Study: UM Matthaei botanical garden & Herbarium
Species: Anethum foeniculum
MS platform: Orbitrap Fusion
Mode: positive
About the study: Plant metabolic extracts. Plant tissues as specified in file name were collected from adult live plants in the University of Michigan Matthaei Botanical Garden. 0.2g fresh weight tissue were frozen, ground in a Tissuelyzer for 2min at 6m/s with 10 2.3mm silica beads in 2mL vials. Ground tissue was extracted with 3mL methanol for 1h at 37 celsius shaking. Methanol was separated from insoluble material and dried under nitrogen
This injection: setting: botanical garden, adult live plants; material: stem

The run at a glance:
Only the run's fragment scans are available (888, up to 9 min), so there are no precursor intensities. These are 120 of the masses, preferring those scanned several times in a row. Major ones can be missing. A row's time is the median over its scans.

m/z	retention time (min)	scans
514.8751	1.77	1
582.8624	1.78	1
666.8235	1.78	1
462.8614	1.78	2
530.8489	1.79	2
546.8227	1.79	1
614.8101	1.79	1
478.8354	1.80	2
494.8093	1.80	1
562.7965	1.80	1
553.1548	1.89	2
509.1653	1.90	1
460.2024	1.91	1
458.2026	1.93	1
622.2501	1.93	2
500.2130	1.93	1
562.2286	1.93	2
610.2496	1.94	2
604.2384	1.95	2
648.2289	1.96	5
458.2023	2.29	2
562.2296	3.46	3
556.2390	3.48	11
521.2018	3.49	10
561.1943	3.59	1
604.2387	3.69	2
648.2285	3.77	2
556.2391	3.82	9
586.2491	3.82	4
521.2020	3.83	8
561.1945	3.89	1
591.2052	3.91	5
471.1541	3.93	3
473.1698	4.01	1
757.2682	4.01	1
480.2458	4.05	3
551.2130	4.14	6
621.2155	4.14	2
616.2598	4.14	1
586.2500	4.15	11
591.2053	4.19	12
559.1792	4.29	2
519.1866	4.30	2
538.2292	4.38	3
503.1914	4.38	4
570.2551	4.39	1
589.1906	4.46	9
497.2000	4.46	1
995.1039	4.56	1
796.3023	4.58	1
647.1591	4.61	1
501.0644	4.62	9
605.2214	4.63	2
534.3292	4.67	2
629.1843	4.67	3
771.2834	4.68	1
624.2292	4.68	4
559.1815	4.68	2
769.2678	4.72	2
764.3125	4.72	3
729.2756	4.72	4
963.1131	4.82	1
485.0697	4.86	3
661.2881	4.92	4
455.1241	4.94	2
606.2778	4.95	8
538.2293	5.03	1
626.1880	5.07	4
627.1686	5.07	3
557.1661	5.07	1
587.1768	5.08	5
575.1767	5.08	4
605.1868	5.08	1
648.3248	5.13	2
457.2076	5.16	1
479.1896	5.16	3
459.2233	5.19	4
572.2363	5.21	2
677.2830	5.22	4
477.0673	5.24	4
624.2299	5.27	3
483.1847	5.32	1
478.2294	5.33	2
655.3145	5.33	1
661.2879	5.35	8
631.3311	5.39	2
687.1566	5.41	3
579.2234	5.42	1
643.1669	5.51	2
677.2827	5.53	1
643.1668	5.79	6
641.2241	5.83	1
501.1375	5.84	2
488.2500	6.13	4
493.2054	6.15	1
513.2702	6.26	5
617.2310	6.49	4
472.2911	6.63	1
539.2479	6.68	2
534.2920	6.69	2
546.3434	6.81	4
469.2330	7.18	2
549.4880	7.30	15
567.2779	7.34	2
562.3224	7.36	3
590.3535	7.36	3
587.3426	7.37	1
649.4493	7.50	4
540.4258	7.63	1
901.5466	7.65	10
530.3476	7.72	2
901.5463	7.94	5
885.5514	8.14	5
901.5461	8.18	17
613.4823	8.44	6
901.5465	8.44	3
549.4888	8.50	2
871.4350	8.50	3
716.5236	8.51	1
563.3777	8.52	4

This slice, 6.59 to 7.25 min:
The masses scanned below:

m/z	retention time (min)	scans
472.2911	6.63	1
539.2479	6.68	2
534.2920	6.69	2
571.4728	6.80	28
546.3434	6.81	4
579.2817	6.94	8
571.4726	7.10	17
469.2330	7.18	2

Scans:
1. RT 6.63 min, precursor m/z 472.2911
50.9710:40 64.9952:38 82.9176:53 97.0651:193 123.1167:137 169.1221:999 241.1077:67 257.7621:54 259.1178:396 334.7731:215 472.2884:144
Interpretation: Formula candidates: C24H42NO8+ 0.75. If C24H42NO8+: fragments: 259.1178 C12H19O6+, 169.1221 C10H17O2+, 97.0651 C6H9O+. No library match.

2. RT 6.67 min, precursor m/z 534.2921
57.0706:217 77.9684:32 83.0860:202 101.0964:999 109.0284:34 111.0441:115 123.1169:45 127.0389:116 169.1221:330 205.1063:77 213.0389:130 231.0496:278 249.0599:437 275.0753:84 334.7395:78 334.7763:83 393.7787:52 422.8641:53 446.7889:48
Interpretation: Ion formula probably C25H44NO11+. Another ion of the same compound would help confirm this. Confidence 0.66.

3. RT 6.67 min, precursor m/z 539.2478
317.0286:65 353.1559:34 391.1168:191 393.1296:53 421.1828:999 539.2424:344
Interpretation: Ion formula probably C25H40NaO11+. This scan alone may not settle the call. Confidence 0.54.

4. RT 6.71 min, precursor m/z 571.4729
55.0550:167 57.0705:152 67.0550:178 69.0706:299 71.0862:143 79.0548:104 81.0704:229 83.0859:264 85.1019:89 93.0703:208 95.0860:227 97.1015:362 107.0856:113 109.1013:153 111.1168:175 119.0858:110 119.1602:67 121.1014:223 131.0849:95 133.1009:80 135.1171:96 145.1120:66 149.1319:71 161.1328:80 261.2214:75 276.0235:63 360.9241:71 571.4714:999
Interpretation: Fragment formulas: 121.1014 C9H13+, 97.1015 C7H13+, 95.0860 C7H11+, 83.0859 C6H11+, 81.0704 C6H9+, 69.0706 C5H9+. Ion formula C37H63O4+; adduct and structure open. Confidence 0.99.

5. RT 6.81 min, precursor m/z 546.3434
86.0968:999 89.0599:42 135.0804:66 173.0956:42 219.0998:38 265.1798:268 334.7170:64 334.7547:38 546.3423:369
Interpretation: Assigned product ions: 265.1798 C16H25O3+, 173.0956 C12H13O+, 135.0804 C9H11O+, 86.0968 C5H12N+. Ion formula probably C31H48NO7+. Confidence 0.68.

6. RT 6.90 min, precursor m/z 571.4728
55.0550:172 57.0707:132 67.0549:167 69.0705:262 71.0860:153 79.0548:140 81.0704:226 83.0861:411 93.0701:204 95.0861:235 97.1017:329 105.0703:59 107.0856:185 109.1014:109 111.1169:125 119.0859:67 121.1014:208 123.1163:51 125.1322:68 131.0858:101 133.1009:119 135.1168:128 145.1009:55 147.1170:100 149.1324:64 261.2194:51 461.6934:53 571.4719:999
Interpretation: Assigned ions: 121.1014 C9H13+, 97.1017 C7H13+, 95.0861 C7H11+, 83.0861 C6H11+, 81.0704 C6H9+, 69.0705 C5H9+. Ion formula C37H63O4+; adduct and structure open. Confidence 0.99. Likely class: Glycerolipids.

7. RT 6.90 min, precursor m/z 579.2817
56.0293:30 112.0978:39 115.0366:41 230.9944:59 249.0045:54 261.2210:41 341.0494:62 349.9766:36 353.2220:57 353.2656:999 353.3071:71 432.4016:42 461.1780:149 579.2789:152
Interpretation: Fragment formulas: 353.3071 C22H41O3+, 353.2656 C19H38NaO4+, 261.2210 C18H29O+, 230.9944 C6H8NaO6S+. A weak lead: SQMG 16:0, C25H48O11S, [M+Na]+. Confidence 0.68.

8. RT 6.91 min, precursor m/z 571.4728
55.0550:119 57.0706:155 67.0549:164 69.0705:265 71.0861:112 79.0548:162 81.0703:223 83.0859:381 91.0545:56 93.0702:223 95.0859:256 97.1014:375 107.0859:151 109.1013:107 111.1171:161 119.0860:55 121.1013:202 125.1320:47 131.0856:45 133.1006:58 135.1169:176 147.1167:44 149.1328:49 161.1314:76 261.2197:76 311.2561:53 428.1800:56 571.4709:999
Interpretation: Fragment formulas: 97.1014 C7H13+, 83.0859 C6H11+. Ion formula probably C37H63O4+.

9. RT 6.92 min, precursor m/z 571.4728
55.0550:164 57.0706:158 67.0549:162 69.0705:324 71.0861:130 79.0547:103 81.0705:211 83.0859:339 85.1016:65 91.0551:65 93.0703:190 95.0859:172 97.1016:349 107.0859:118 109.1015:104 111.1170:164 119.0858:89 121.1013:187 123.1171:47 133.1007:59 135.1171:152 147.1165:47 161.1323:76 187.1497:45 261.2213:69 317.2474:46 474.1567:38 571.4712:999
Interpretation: Peaks explained: 121.1013 C9H13+, 97.1016 C7H13+, 93.0703 C7H9+, 83.0859 C6H11+, 81.0705 C6H9+, 69.0705 C5H9+. Ion formula C37H63O4+; adduct and structure open. Confidence 0.99. Likely class: Glycerolipids.

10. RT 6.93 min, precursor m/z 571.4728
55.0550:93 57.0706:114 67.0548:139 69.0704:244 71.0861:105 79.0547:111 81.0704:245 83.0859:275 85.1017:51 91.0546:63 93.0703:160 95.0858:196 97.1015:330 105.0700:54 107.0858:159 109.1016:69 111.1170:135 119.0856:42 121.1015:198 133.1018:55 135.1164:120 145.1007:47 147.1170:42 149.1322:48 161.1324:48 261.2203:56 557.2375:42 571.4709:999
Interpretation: Assigned ions: 97.1015 C7H13+, 83.0859 C6H11+. Ion formula C37H63O4+; adduct and structure open. Confidence 0.99.

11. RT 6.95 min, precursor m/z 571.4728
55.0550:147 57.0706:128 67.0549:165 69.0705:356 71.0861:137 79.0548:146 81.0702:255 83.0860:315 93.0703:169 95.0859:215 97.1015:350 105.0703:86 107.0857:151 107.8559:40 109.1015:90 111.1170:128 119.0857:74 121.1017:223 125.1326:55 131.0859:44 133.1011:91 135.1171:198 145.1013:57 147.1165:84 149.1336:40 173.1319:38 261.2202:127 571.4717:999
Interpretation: Assigned ions: 121.1017 C9H13+, 97.1015 C7H13+, 95.0859 C7H11+, 83.0860 C6H11+, 81.0702 C6H9+, 69.0705 C5H9+. Ion formula probably C37H63O4+.

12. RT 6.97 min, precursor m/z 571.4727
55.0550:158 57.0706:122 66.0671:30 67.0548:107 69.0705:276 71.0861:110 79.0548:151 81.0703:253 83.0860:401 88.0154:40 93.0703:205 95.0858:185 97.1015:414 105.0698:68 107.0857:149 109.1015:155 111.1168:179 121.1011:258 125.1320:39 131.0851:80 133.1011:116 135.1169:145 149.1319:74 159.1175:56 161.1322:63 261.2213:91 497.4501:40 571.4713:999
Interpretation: Assigned product ions: 121.1011 C9H13+, 97.1015 C7H13+, 93.0703 C7H9+, 83.0860 C6H11+, 81.0703 C6H9+, 69.0705 C5H9+. Ion formula C37H63O4+; adduct and structure open. Confidence 0.99.

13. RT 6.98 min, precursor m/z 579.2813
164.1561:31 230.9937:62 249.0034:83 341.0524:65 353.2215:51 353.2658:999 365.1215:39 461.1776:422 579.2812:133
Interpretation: A weak lead: SQMG 16:0, C25H48O11S, [M+Na]+. Confidence 0.69.

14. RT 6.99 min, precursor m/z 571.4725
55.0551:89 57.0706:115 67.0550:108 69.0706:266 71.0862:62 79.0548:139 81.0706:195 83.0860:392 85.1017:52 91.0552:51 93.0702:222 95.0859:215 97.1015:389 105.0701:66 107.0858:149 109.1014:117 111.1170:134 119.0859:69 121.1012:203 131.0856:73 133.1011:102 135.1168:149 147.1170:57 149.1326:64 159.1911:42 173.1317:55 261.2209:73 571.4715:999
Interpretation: Assigned product ions: 121.1012 C9H13+, 97.1015 C7H13+, 95.0859 C7H11+, 93.0702 C7H9+, 83.0860 C6H11+, 69.0706 C5H9+. Ion formula C37H63O4+; adduct and structure open. Confidence 0.99.

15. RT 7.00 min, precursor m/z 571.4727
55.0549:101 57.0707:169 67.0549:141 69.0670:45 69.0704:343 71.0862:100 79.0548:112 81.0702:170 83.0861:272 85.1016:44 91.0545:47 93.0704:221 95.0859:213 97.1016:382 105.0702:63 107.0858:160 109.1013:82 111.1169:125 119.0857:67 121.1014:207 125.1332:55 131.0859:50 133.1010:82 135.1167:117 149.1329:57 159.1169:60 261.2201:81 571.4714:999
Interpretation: Fragment formulas: 97.1016 C7H13+, 83.0861 C6H11+, 69.0704 C5H9+. Ion formula probably C37H63O4+.

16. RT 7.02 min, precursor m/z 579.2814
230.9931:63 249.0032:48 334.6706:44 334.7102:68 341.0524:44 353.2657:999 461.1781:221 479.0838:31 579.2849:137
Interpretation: A weak lead: SQMG 16:0, C25H48O11S, [M+Na]+. Confidence 0.69.

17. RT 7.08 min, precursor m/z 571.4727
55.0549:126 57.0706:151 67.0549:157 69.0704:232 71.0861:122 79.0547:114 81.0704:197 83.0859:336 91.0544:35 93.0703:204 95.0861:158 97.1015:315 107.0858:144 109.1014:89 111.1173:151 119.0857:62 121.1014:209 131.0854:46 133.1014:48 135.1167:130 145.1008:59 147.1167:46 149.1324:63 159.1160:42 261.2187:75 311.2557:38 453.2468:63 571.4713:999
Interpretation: Assigned ions: 97.1015 C7H13+, 83.0859 C6H11+, 69.0704 C5H9+. Ion formula probably C37H63O4+.

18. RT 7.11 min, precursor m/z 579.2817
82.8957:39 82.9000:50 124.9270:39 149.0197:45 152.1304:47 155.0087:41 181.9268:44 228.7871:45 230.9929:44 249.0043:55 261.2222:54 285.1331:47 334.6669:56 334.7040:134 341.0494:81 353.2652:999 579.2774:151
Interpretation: A weak lead: SQMG 16:0, C25H48O11S, [M+Na]+. This scan alone may not settle the call. Confidence 0.65.

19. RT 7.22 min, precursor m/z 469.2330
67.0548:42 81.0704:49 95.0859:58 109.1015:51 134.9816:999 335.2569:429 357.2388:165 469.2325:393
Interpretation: Fragments: 134.9816 CH5NaO4P+, 109.1015 C8H13+, 95.0859 C7H11+, 81.0704 C6H9+. Ion C22H39NaO7P+, likely [M+Na]+ of C22H39O7P; structure open. Confidence 0.95.

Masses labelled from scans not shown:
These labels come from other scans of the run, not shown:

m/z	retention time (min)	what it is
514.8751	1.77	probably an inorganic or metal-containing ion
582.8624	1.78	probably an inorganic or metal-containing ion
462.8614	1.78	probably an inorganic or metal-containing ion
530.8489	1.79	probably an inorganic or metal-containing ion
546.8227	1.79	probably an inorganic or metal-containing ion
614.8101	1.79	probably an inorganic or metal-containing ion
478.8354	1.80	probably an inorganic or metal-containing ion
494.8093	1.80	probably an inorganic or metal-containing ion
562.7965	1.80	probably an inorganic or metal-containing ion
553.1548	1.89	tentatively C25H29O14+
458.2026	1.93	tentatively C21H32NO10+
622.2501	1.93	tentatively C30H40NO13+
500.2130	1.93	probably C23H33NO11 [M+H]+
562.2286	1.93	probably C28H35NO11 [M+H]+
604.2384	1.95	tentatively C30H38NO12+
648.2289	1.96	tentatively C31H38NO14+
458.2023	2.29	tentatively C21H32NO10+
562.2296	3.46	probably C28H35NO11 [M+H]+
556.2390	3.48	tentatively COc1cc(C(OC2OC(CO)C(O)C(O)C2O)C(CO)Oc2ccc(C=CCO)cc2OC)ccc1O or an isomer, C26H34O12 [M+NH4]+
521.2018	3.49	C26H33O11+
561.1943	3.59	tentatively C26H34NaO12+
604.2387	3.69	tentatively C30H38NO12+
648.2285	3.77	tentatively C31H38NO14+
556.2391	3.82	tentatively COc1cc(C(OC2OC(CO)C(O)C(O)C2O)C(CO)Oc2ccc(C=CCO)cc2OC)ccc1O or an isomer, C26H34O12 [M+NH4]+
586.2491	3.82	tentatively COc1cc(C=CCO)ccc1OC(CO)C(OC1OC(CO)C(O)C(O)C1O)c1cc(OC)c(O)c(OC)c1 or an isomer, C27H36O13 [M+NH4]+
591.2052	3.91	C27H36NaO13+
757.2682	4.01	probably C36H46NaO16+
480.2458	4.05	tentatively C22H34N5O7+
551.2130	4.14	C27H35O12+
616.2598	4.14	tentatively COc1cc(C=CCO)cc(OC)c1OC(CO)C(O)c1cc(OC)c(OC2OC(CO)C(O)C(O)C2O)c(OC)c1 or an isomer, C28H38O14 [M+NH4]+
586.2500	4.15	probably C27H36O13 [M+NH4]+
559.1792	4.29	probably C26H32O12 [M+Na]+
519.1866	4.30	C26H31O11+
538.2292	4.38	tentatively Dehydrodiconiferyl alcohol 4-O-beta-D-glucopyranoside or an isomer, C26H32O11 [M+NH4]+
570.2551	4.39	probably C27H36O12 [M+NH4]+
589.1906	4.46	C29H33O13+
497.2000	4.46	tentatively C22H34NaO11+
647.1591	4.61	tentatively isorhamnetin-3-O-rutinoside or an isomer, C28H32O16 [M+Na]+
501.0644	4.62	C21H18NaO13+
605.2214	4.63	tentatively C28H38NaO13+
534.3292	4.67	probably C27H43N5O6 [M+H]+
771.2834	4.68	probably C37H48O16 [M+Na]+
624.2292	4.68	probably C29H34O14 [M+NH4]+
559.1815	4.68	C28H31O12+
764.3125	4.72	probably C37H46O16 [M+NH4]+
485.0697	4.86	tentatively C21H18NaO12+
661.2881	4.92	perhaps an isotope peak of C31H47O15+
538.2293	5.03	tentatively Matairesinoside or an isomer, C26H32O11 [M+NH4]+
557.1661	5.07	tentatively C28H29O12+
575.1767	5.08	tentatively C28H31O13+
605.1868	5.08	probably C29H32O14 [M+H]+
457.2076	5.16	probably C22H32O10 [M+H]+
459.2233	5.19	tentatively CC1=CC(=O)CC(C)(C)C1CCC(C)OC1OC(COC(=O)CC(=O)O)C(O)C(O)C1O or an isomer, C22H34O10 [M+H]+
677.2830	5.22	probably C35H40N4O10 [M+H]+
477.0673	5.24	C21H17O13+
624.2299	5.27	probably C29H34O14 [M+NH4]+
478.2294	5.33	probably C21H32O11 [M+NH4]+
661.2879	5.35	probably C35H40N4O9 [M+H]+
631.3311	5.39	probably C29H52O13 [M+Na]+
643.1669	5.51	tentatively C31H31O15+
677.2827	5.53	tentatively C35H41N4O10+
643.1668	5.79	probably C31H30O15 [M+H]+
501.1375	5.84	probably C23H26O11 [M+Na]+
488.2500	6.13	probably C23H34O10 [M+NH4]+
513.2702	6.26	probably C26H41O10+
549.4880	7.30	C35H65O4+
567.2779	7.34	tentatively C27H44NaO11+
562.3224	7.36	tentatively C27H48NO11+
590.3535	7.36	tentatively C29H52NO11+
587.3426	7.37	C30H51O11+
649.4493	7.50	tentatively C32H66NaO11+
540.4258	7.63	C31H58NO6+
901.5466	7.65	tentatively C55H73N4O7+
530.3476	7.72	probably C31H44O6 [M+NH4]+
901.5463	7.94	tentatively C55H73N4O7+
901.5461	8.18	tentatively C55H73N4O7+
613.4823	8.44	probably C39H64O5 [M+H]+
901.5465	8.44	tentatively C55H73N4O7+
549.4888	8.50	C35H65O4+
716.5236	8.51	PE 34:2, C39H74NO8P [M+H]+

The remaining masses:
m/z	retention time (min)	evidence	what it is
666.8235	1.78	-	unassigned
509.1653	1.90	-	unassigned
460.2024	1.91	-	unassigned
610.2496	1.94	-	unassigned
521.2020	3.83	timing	probably [M+H-H2O]+ of the molecule that gives 556.2391 (C26H34O12)
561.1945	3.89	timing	probably [M+Na]+ of the molecule that gives 556.2391 (C26H34O12)
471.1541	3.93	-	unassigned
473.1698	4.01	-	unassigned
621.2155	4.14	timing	probably [M+Na]+ of the molecule that gives 616.2598 (C28H38O14)
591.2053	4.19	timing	probably [M+Na]+ of the molecule that gives 586.2500 (C27H36O13)
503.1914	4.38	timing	probably [M+H-H2O]+ of the molecule that gives 538.2292 (C26H32O11)
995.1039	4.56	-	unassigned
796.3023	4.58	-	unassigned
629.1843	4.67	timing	probably [M+Na]+ of the molecule that gives 624.2292 (C29H34O14)
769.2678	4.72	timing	probably [M+Na]+ of the molecule that gives 764.3125 (C37H46O16)
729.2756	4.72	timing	probably [M+H-H2O]+ of the molecule that gives 764.3125 (C37H46O16)
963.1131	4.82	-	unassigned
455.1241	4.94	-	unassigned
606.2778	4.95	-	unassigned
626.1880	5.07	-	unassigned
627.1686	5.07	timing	probably [M+Na]+ of the molecule that gives 605.1868 (C29H32O14)
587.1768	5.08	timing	probably [M+H-H2O]+ of the molecule that gives 605.1868 (C29H32O14)
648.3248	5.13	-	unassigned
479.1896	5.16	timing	probably [M+Na]+ of the molecule that gives 457.2076 (C22H32O10)
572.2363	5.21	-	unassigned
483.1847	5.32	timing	probably [M+Na]+ of the molecule that gives 478.2294 (C21H32O11)
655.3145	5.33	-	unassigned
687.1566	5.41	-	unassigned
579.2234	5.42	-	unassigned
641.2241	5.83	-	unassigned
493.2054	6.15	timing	probably [M+Na]+ of the molecule that gives 488.2500 (C23H34O10)
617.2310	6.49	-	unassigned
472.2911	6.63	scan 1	unassigned
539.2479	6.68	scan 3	tentatively C25H40NaO11+
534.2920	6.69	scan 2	tentatively C25H44NO11+
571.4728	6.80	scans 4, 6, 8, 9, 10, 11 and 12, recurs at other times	C37H63O4+ (perhaps background, or a peak's tail)
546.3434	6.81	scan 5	tentatively C31H48NO7+
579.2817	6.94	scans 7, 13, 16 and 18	tentatively SQMG 16:0, C25H48O11S [M+Na]+
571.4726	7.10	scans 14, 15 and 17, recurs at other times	C37H63O4+ (perhaps background, or a peak's tail)
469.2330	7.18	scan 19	probably C22H39O7P [M+Na]+
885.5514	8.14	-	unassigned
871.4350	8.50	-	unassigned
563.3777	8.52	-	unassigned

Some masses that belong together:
- At 3.82 min, 3 masses probably come from one molecule, tentatively COc1cc(C(OC2OC(CO)C(O)C(O)C2O)C(CO)Oc2ccc(C=CCO)cc2OC)ccc1O or an isomer (C26H34O12): 556.2391 [M+NH4]+, 561.1945 [M+Na]+ and 521.2020 [M+H-H2O]+.
- At 4.14 min, 2 masses probably come from one molecule, tentatively COc1cc(C=CCO)cc(OC)c1OC(CO)C(O)c1cc(OC)c(OC2OC(CO)C(O)C(O)C2O)c(OC)c1 or an isomer (C28H38O14): 616.2598 [M+NH4]+ and 621.2155 [M+Na]+.
- At 4.15 min, 2 masses probably come from one molecule, C27H36O13: 586.2500 [M+NH4]+ and 591.2053 [M+Na]+.
- At 4.38 min, 2 masses probably come from one molecule, tentatively Dehydrodiconiferyl alcohol 4-O-beta-D-glucopyranoside or an isomer (C26H32O11): 538.2292 [M+NH4]+ and 503.1914 [M+H-H2O]+.
- At 4.68 min, 2 masses probably come from one molecule, C29H34O14: 624.2292 [M+NH4]+ and 629.1843 [M+Na]+.
- At 4.72 min, 3 masses probably come from one molecule, C37H46O16: 764.3125 [M+NH4]+, 769.2678 [M+Na]+ and 729.2756 [M+H-H2O]+.
- At 5.08 min, 3 masses probably come from one molecule, C29H32O14: 605.1868 [M+H]+, 627.1686 [M+Na]+ and 587.1768 [M+H-H2O]+.
- At 5.16 min, 2 masses probably come from one molecule, C22H32O10: 457.2076 [M+H]+ and 479.1896 [M+Na]+.
- At 5.33 min, 2 masses probably come from one molecule, C21H32O11: 478.2294 [M+NH4]+ and 483.1847 [M+Na]+.
- At 6.13 min, 2 masses probably come from one molecule, C23H34O10: 488.2500 [M+NH4]+ and 493.2054 [M+Na]+.